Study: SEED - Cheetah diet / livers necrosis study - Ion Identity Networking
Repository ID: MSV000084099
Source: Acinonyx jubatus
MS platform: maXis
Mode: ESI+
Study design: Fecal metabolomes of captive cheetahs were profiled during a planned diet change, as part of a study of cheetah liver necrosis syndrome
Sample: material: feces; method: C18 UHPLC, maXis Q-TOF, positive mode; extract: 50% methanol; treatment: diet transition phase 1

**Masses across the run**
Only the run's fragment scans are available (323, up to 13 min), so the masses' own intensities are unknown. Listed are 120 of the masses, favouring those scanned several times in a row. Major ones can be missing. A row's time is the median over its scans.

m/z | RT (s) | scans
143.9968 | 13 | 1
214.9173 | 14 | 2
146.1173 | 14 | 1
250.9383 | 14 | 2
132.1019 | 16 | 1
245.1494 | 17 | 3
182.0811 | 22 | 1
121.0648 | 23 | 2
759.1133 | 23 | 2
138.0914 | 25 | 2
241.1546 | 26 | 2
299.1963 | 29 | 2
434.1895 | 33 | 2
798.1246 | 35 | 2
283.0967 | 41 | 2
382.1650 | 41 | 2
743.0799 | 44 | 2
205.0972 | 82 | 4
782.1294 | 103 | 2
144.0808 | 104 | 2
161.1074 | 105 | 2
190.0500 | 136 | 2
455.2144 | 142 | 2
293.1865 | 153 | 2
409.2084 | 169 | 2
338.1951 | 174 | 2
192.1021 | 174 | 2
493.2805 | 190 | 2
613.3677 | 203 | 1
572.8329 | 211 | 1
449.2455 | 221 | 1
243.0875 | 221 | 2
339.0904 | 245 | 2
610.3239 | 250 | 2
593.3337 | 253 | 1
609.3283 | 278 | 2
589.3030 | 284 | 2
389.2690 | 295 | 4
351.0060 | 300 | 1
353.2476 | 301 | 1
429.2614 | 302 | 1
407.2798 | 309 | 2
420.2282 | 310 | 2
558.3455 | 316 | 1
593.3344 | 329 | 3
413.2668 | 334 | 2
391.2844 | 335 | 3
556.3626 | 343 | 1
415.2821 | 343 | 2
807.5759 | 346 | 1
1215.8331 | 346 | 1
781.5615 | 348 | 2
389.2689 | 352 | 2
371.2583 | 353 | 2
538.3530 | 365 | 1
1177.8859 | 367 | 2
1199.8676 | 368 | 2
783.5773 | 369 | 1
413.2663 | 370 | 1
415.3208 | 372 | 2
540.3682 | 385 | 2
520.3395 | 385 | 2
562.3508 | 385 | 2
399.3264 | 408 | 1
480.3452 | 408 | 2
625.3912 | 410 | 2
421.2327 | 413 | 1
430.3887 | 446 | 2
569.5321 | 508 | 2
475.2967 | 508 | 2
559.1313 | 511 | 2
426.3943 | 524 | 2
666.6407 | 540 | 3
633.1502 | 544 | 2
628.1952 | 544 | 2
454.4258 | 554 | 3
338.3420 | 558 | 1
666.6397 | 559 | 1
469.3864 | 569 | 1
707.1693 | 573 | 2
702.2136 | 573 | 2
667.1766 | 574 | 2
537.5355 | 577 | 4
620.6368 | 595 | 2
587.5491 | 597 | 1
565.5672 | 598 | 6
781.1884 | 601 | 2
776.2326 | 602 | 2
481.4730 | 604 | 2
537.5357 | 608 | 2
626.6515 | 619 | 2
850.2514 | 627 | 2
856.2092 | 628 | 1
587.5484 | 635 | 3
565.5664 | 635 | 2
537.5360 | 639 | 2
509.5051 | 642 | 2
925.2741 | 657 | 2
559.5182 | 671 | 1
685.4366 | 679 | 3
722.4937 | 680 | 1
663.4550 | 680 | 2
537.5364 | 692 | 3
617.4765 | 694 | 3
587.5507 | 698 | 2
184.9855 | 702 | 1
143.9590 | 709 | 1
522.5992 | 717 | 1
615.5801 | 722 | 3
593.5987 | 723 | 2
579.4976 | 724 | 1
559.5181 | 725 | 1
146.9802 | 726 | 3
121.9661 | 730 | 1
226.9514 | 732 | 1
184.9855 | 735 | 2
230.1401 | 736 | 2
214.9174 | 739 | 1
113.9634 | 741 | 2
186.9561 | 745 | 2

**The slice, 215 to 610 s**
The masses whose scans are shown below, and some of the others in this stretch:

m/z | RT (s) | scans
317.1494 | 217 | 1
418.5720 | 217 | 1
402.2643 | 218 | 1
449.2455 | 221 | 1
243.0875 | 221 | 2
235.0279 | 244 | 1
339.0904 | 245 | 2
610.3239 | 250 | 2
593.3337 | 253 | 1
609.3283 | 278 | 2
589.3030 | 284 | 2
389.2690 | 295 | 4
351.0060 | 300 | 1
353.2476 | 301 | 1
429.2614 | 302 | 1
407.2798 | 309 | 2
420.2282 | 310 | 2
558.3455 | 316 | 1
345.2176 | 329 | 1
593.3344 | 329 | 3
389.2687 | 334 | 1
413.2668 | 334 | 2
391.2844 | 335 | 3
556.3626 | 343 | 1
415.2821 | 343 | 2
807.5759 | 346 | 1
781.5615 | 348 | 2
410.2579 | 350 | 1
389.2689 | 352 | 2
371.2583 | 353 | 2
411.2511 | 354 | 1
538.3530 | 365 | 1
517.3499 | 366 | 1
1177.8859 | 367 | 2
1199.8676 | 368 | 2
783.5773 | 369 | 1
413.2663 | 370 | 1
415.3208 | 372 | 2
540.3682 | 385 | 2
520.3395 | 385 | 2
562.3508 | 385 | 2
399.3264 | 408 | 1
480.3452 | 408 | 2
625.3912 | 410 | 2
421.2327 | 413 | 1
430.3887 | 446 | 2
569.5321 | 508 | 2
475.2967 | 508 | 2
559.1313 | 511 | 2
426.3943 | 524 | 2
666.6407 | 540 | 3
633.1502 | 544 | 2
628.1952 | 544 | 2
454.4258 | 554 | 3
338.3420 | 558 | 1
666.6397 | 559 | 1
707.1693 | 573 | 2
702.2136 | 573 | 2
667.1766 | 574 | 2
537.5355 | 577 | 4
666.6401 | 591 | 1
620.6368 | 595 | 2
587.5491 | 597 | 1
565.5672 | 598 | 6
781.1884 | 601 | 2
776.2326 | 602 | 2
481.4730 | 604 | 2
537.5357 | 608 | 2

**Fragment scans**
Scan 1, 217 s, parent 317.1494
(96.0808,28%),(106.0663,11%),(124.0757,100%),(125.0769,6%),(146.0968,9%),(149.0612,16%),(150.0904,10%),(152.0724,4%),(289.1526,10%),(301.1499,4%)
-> Ranked ion formulas (unconfirmed): C17H21N2O4+ 0.73. Top candidate: [M+H]+ of C17H20N2O4. Under C17H21N2O4+: assigned product ions: 150.0904 C9H12NO+, 146.0968 C10H12N+, 124.0757 C7H10NO+, 96.0808 C6H10N+.

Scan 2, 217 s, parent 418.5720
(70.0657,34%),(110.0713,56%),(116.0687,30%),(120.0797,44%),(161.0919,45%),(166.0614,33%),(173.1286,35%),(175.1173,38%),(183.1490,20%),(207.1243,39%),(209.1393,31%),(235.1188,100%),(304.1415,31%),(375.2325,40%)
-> Low-mass fragments fit 173.1286 C8H17N2O2+, 161.0919 C6H13N2O3+, 110.0713 C5H8N3+.

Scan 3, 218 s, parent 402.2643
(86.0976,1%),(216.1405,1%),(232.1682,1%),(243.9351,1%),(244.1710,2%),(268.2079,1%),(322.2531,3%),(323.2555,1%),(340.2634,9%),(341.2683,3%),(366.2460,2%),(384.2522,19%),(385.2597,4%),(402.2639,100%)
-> Likely formula C24H35NO4 ([M+H]+, ion C24H36NO4+).
Peak formulas, by exact mass: 402.2639 C24H36NO4+ precursor | 384.2522 C24H34NO3+ (H2O lost) | 340.2634 C23H34NO+ (CH2O3 lost) | 322.2531 C23H32N+ (CH4O4 lost)

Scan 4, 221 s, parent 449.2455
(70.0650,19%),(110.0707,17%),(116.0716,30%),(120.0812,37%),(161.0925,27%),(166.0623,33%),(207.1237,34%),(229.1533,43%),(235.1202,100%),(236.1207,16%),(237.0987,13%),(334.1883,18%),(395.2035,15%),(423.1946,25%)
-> Reads as magnesium adduct ion (MgC17H37N4O8+).

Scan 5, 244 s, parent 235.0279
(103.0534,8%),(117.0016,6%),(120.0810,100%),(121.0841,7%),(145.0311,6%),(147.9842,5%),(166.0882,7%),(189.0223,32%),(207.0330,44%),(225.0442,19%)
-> Reads as calcium adduct ion (CaC10H11O4+).

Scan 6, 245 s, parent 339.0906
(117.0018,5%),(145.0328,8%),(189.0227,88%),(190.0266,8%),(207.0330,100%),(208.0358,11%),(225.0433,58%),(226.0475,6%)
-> Reads as siloxane background ion.

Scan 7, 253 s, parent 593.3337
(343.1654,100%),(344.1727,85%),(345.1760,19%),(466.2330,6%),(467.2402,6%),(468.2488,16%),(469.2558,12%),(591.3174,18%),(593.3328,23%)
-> Likely formula C33H44N4O6 ([M+H]+, ion C33H45N4O6+).
Peak formulas, by exact mass: 593.3328 C33H45N4O6+ precursor | 469.2558 C26H35N3O5+• | 468.2488 C26H34N3O5+ (C7H11NO lost) | 466.2330 C26H32N3O5+ (C7H13NO lost) | 344.1727 C19H24N2O4+• | 343.1654 C19H23N2O4+
Ranked candidates for C33H44N4O6 [M+H]+: CCC1=C(C)C(=O)NC1CC1=NC(=Cc2[nH]c(CC3NC(=O)C(CC)C3C)c(C)c2CCC(=O)O)C(CCC(=O)O)=C1C (in silico): 0.12 | CCC=C(C)C(Cc1[nH]c(C=C2N=C(CC3NC(=O)C(C)=C3CC)C(C)=C2CCC(=O)O)c(CCC(=O)O)c1C)NC=O: 0.04 | not listed: 0.84

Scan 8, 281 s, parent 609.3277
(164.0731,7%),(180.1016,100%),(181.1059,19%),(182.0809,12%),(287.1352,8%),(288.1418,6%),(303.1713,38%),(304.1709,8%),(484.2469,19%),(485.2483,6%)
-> Likely formula C33H44N4O7 ([M+H]+, ion C33H45N4O7+).
Peak formulas, by exact mass: 484.2469 C31H34NO4+ | 303.1713 C17H23N2O3+ | 287.1352 C11H19N4O5+ | 182.0809 C9H12NO3+ | 180.1016 C10H14NO2+

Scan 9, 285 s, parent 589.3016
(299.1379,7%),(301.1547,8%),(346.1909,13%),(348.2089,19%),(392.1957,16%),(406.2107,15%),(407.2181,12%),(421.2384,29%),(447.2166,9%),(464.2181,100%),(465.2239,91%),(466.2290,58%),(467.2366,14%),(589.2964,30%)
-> Likely formula C33H40N4O6 ([M+H]+, ion C33H41N4O6+).
Peak formulas, by exact mass: 589.2964 C33H41N4O6+ precursor | 464.2181 C26H30N3O5+ (C7H11NO lost) | 447.2166 C28H31O5+ (C5H10N4O lost) | 407.2181 C21H31N2O6+ (C12H10N2 lost) | 406.2107 C21H30N2O6+• | 392.1957 C23H26N3O3+ (C10H15NO3 lost) | 348.2089 C24H28O2+• | 346.1909 C22H24N3O+ | 301.1547 C17H21N2O3+ | 299.1379 C17H19N2O3+
Ranked candidates for C33H40N4O6 [M+H]+: CC=C1C(=CC2=NC(=Cc3[nH]c(CC4NC(=O)C(CC)=C4C)c(C)c3CCC(=O)O)C(CCC(=O)O)=C2C)NC(=O)C1C (in silico): 0.13 | not listed: 0.87

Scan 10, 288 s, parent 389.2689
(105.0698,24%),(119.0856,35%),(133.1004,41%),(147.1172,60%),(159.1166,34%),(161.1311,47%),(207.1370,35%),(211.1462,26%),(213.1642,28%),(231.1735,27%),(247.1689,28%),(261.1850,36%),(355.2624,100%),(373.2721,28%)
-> Ion formula C24H37O4+; adduct and structure open.
Peak formulas, by exact mass: 261.1850 C17H25O2+ (C7H12O2 lost) | 247.1689 C16H23O2+ (C8H14O2 lost) | 231.1735 C16H23O+ (C8H14O3 lost) | 213.1642 C16H21+ (C8H16O4 lost) | 207.1370 C13H19O2+ (C11H18O2 lost) | 159.1166 C12H15+ | 147.1172 C11H15+ | 133.1004 C10H13+ | 119.0856 C9H11+ | 105.0698 C8H9+

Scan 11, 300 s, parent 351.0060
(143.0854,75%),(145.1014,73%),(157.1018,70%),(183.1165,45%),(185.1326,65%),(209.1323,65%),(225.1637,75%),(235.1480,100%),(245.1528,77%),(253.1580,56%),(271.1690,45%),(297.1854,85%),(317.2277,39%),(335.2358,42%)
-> Low-mass fragments fit 145.1014 C11H13+, 143.0854 C11H11+.

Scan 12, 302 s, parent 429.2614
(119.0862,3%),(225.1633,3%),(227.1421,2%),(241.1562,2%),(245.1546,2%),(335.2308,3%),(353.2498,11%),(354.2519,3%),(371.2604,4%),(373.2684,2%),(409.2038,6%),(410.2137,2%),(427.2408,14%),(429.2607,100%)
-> Ion formula C24H38NaO5+; adduct and structure open.

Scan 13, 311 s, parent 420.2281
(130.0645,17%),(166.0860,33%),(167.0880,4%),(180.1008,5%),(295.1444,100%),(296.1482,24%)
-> Best ion formula, uncertain: C25H30N3O3+.
Peak formulas, by exact mass: 295.1444 C18H19N2O2+ (C7H11NO lost) | 166.0860 C9H12NO2+ | 130.0645 C9H8N+

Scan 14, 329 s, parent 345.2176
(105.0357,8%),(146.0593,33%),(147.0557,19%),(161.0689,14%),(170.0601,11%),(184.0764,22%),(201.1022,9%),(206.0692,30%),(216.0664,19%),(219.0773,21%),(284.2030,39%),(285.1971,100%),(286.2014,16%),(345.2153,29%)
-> Likely formula C20H28N2O3 ([M+H]+, ion C20H29N2O3+).
Peak formulas, by exact mass: 345.2153 C20H29N2O3+ precursor | 285.1971 C18H25N2O+ (C2H4O2 lost) | 219.0773 C11H11N2O3+ (C9H18 lost) | 216.0664 C12H10NO3+ (C8H19N lost) | 206.0692 C10H10N2O3+• | 201.1022 C12H13N2O+ (C8H16O2 lost) | 184.0764 C12H10NO+ (C8H19NO2 lost) | 170.0601 C11H8NO+ (C9H21NO2 lost) | 147.0557 C8H7N2O+ (C12H22O2 lost) | 146.0593 C9H8NO+ (C11H21NO2 lost)

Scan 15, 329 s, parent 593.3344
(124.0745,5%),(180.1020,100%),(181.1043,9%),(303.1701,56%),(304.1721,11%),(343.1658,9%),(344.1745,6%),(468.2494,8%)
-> [M+H]+ of C33H44N4O6; best candidate, uncertain: Urobilinogen, CCC1=C(C)C(Cc2[nH]c(Cc3[nH]c(CC4NC(=O)C(C)=C4CC)c(C)c3CCC(=O)O)c(CCC(=O)O)c2C)NC1=O.
Peak formulas, by exact mass: 468.2494 C26H34N3O5+ (C7H11NO lost) | 343.1658 C19H23N2O4+ | 303.1701 C17H23N2O3+ | 180.1020 C10H14NO2+
Ranked candidates for C33H44N4O6 [M+H]+: Urobilinogen, CCC1=C(C)C(Cc2[nH]c(Cc3[nH]c(CC4NC(=O)C(C)=C4CC)c(C)c3CCC(=O)O)c(CCC(=O)O)c2C)NC1=O: 0.65 | CCC1=C(C)C(Cc2[nH]c(Cc3[nH]c(CC4NC(=O)C(CC)=C4C)c(C)c3CCC(=O)O)c(CCC(=O)O)c2C)NC1=O: 0.06 | not listed: 0.29

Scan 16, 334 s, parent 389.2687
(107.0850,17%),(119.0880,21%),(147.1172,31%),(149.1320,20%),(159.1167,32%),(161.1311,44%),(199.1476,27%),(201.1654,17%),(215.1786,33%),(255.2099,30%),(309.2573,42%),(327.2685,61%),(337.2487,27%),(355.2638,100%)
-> Ion formula C24H37O4+; adduct and structure open.
Peak formulas, by exact mass: 327.2685 C23H35O+ (CH2O3 lost) | 309.2573 C23H33+ (CH4O4 lost) | 255.2099 C19H27+ (C5H10O4 lost) | 215.1786 C16H23+ (C8H14O4 lost) | 199.1476 C15H19+ (C9H18O4 lost) | 159.1167 C12H15+ | 149.1320 C11H17+ | 147.1172 C11H15+ | 107.0850 C8H11+
Ranked candidates: 3,12-Diketocholanic acid, CC(CCC(=O)O)C1CCC2C3CCC4CC(=O)CCC4(C)C3CC(=O)C12C as [M+H]+: 0.06 | 3-alpha-7-beta-12-keto, CC(CCC(=O)O)C1CCC2C3C(O)CC4CC(O)CCC4(C)C3CC(=O)C12C as [M+H-H2O]+: 0.05 | not listed: 0.89

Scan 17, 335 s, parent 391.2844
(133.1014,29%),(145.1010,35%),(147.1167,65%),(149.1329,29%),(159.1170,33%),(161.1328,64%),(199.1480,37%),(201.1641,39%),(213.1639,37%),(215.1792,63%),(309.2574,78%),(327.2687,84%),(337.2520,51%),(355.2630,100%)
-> Neutral formula C24H38O4 ([M+H]+); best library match 12-Ketolithocholic acid, SMILES CC(CCC(=O)O)C1CCC2C3CCC4CC(O)CCC4(C)C3CC(=O)C12C. Stereochemistry is not determined.
Peak formulas, by exact mass: 355.2630 C24H35O2+ (2 H2O lost) | 337.2520 C24H33O+ (3 H2O lost) | 327.2687 C23H35O+ (CH2O2 + H2O lost) | 309.2574 C23H33+ | 215.1792 C16H23+ (C8H16O4 lost) | 213.1639 C16H21+ (C8H18O4 lost) | 201.1641 C15H21+ (C9H18O4 lost) | 199.1480 C15H19+ (C9H20O4 lost) | 161.1328 C12H17+ | 159.1170 C12H15+ | 149.1329 C11H17+ | 147.1167 C11H15+ | 145.1010 C11H13+ | 133.1014 C10H13+

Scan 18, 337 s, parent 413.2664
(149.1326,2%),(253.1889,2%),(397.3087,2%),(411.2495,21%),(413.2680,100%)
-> Comes out with scan 17, and the two masses fit one molecule, C24H38O4, as [M+H]+ there and [M+Na]+ here. The ion is then C24H38NaO4+.

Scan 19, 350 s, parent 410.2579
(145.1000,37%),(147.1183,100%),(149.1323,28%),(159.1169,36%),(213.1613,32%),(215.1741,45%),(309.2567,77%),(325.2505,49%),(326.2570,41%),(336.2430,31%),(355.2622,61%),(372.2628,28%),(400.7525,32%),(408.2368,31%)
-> Low-mass fragments fit 159.1169 C12H15+, 149.1323 C11H17+.

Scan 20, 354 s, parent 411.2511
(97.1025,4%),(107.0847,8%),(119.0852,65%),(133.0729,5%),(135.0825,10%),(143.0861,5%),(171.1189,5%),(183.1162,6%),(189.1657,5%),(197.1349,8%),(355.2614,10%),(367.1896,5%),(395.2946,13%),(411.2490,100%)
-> Likely formula C24H36O4 ([M+Na]+, ion C24H36NaO4+). This scan alone may not settle the call.
Peak formulas, by exact mass: 411.2490 C24H36NaO4+ precursor | 355.2614 C22H36NaO2+ (C2O2 lost) | 183.1162 C14H15+ | 143.0861 C11H11+ | 119.0852 C9H11+ | 107.0847 C8H11+
Ranked candidates for C24H36O4 [M+Na]+: 3,12-Diketocholanic acid, CC(CCC(=O)O)C1CCC2C3CCC4CC(=O)CCC4(C)C3CC(=O)C12C: 0.32 | 7alpha-hydroxy-3-oxochol-4-en-24-oate, CC(CCC(=O)O)C1CCC2C3C(O)CC4=CC(=O)CCC4(C)C3CCC12C: 0.13 | 3,6-Diketocholanic acid, CC(CCC(=O)O)C1CCC2C3CC(=O)C4CC(=O)CCC4(C)C3CCC12C: 0.07 | CC(CCC(=O)O)C1CC(=O)C2=C3CCC4CC(O)CCC4(C)C3CCC21C: 0.04 | not listed: 0.44

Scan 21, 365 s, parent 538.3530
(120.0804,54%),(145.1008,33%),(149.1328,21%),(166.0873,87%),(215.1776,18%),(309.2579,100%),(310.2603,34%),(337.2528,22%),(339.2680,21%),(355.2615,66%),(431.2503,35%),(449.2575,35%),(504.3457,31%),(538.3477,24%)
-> Likely formula C33H47NO5 ([M+H]+, ion C33H48NO5+).

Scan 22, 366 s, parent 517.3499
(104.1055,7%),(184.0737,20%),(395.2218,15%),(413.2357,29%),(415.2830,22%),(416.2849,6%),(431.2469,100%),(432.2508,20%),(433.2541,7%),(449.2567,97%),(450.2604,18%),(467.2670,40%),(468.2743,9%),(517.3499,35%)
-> Best ion formula, uncertain: C29H50NaO6+. Much of the strong signal is not assigned to this ion.

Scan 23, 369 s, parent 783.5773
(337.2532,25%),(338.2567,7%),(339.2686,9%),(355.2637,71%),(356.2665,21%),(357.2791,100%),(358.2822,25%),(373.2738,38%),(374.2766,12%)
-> Tentatively CC(CCC(=O)O)C1CCC2C3C(O)CC4CC(OC(=O)CCC(C)C5CCC6C7C(O)CC8CC(O)CCC8(C)C7CC(O)C56C)CCC4(C)C3CCC12C or a related isomer (C48H78O8, [M+H]+).
Peak formulas, by exact mass: 373.2738 C24H37O3+ | 357.2791 C24H37O2+ | 355.2637 C24H35O2+ | 339.2686 C24H35O+ | 337.2532 C24H33O+
Ranked candidates for C48H78O8 [M+H]+: CC(CCC(=O)O)C1CCC2C3C(O)CC4CC(OC(=O)CCC(C)C5CCC6C7C(O)CC8CC(O)CCC8(C)C7CC(O)C56C)CCC4(C)C3CCC12C: 0.38 | CC(CCC(=O)OC1CCC2(C)C(C1)CC(O)C1C2CC(O)C2(C)C(C(C)CCC(=O)O)CCC12)C1CCC2C3CCC4CC(O)CCC4(C)C3CC(O)C12C: 0.10 | CC(CCC(=O)OC1CCC2(C)C(C1)CC(O)C1C2CC(O)C2(C)C(C(C)CCC(=O)O)CCC12)C1CCC2C3C(O)CC4CC(O)CCC4(C)C3CCC12C: 0.07 | not listed: 0.45

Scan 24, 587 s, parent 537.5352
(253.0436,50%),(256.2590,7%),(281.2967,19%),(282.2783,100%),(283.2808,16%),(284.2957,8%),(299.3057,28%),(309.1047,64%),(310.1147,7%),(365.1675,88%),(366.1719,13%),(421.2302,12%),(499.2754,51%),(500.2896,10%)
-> Likely N-[2-(hexadecanoylamino)ethyl]hexadecanamide, CCCCCCCCCCCCCCCC(=O)NCCNC(=O)CCCCCCCCCCCCCCC or a close isomer (C34H68N2O2, [M+H]+). Much of the strong signal is not assigned to this ion.

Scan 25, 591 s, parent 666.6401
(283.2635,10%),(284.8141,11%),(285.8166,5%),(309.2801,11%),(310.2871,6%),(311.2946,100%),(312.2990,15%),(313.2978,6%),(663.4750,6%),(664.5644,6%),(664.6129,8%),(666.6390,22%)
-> Best ion formula, uncertain: C42H84NO4+.
Peak formulas, by exact mass: 666.6390 C42H84NO4+ precursor | 311.2946 C20H39O2+ | 283.2635 C18H35O2+

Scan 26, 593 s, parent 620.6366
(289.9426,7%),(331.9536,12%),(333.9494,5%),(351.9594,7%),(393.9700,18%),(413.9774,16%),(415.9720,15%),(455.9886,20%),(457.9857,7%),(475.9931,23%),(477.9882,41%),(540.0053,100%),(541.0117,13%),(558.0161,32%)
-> Reads as inorganic or metal-containing ion. This scan alone may not settle the call.

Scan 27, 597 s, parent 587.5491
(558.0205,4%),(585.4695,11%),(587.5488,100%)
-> Ion formula C36H72N2NaO2+; adduct and structure open. Another ion of the same compound would help confirm this.

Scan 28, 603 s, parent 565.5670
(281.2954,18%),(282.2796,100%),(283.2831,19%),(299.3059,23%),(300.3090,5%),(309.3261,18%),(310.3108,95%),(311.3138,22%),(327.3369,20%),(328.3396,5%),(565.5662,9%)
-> Likely N-[2-(hexadecanoylamino)ethyl]octadecanamide, CCCCCCCCCCCCCCCCCC(=O)NCCNC(=O)CCCCCCCCCCCCCCC or a close isomer (C36H72N2O2, [M+H]+). Likely class: Fatty Acyls.
Peak formulas, by exact mass: 565.5662 C36H73N2O2+ precursor | 327.3369 C20H43N2O+ | 310.3108 C20H40NO+ | 309.3261 C20H41N2+ | 299.3059 C18H39N2O+ | 282.2796 C18H36NO+ | 281.2954 C18H37N2+

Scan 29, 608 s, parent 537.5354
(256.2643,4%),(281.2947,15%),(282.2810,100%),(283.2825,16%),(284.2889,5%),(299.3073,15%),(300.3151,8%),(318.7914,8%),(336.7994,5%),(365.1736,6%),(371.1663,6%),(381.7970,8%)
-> Ion formula C34H69N2O2+; adduct and structure open.

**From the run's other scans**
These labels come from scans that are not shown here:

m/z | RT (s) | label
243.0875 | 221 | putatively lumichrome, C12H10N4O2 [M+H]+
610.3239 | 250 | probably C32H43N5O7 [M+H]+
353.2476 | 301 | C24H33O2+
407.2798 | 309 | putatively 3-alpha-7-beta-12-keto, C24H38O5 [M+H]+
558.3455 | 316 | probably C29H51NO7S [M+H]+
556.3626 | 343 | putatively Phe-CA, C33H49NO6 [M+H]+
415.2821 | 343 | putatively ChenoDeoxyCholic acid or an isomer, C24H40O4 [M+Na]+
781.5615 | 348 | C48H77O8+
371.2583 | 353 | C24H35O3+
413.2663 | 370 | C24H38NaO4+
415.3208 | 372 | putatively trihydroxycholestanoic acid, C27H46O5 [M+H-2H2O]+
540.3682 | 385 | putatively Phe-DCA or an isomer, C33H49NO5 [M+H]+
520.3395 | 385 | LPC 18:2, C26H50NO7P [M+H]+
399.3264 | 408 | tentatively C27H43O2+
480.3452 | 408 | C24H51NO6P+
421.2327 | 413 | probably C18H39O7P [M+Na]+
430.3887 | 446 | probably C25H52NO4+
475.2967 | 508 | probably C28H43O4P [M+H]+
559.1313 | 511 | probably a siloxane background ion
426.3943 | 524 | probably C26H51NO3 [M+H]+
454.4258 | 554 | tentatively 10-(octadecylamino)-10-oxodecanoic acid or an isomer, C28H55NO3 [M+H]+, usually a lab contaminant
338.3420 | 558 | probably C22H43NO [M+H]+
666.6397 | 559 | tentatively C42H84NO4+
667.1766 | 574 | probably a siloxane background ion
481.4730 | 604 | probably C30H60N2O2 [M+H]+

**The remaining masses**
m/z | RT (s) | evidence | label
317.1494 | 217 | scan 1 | unassigned
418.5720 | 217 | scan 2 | unassigned
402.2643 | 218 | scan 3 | probably C24H35NO4 [M+H]+
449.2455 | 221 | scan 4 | probably a magnesium adduct ion
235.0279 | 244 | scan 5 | probably a calcium adduct ion
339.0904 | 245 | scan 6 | probably a siloxane background ion
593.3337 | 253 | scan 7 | probably C33H44N4O6 [M+H]+
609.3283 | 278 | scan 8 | probably C33H44N4O7 [M+H]+
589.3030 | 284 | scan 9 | probably C33H40N4O6 [M+H]+
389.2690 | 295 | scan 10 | C24H37O4+
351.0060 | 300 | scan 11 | unassigned
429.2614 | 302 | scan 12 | probably C24H38NaO5+
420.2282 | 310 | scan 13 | tentatively C25H30N3O3+
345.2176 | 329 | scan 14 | probably C20H28N2O3 [M+H]+
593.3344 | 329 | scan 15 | tentatively Urobilinogen, C33H44N4O6 [M+H]+
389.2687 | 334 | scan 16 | C24H37O4+
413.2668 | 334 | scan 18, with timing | probably [M+Na]+ of the molecule that gives 391.2844 (putatively 12-Ketolithocholic acid)
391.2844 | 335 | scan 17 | putatively 12-Ketolithocholic acid, C24H38O4 [M+H]+
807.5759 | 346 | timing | probably [2M+Na]+ of the molecule that gives 415.2821 (putatively ChenoDeoxyCholic acid or an isomer)
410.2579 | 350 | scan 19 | unassigned
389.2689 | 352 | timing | probably [M+H]+ of the molecule that gives 411.2511 (C24H36O4)
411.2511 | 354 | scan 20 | probably C24H36O4 [M+Na]+
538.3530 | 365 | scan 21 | probably C33H47NO5 [M+H]+
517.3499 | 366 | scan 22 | tentatively C29H50NaO6+ (the spectrum may be mixed)
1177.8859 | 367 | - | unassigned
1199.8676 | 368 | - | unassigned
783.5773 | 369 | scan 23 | tentatively CC(CCC(=O)O)C1CCC2C3C(O)CC4CC(OC(=O)CCC(C)C5CCC6C7C(O)CC8CC(O)CCC8(C)C7CC(O)C56C)CCC4(C)C3CCC12C or an isomer, C48H78O8 [M+H]+
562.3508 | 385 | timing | probably [M+Na]+ of the molecule that gives 540.3682 (putatively Phe-DCA or an isomer)
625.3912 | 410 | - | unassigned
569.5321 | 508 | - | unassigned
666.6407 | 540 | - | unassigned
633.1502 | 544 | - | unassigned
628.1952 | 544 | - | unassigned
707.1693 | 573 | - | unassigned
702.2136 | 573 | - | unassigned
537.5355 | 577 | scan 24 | likely N-[2-(hexadecanoylamino)ethyl]hexadecanamide or an isomer, C34H68N2O2 [M+H]+ (the spectrum may be mixed), usually a lab contaminant
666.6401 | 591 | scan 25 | tentatively C42H84NO4+
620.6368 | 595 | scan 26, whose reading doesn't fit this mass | unassigned
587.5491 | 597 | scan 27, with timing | probably [M+Na]+ of the molecule that gives 565.5672 (likely N-[2-(hexadecanoylamino)ethyl]octadecanamide or an isomer), usually a lab contaminant
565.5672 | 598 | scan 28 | likely N-[2-(hexadecanoylamino)ethyl]octadecanamide or an isomer, C36H72N2O2 [M+H]+, usually a lab contaminant
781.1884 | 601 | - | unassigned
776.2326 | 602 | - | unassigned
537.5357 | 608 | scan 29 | probably C34H69N2O2+

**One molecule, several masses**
- At 335 s, 2 masses probably come from one molecule, putatively 12-Ketolithocholic acid (C24H38O4): 391.2844 [M+H]+ and 413.2668 [M+Na]+.
- At 343 s, 2 masses probably come from one molecule, putatively ChenoDeoxyCholic acid or an isomer (C24H40O4): 415.2821 [M+Na]+ and 807.5759 [2M+Na]+.
- At 354 s, 2 masses probably come from one molecule, C24H36O4: 411.2511 [M+Na]+ and 389.2689 [M+H]+.
- At 385 s, 2 masses probably come from one molecule, putatively Phe-DCA or an isomer (C33H49NO5): 540.3682 [M+H]+ and 562.3508 [M+Na]+.
- At 598 s, 2 masses probably come from one molecule, likely N-[2-(hexadecanoylamino)ethyl]octadecanamide or an isomer (C36H72N2O2), usually a lab contaminant: 565.5672 [M+H]+ and 587.5491 [M+Na]+.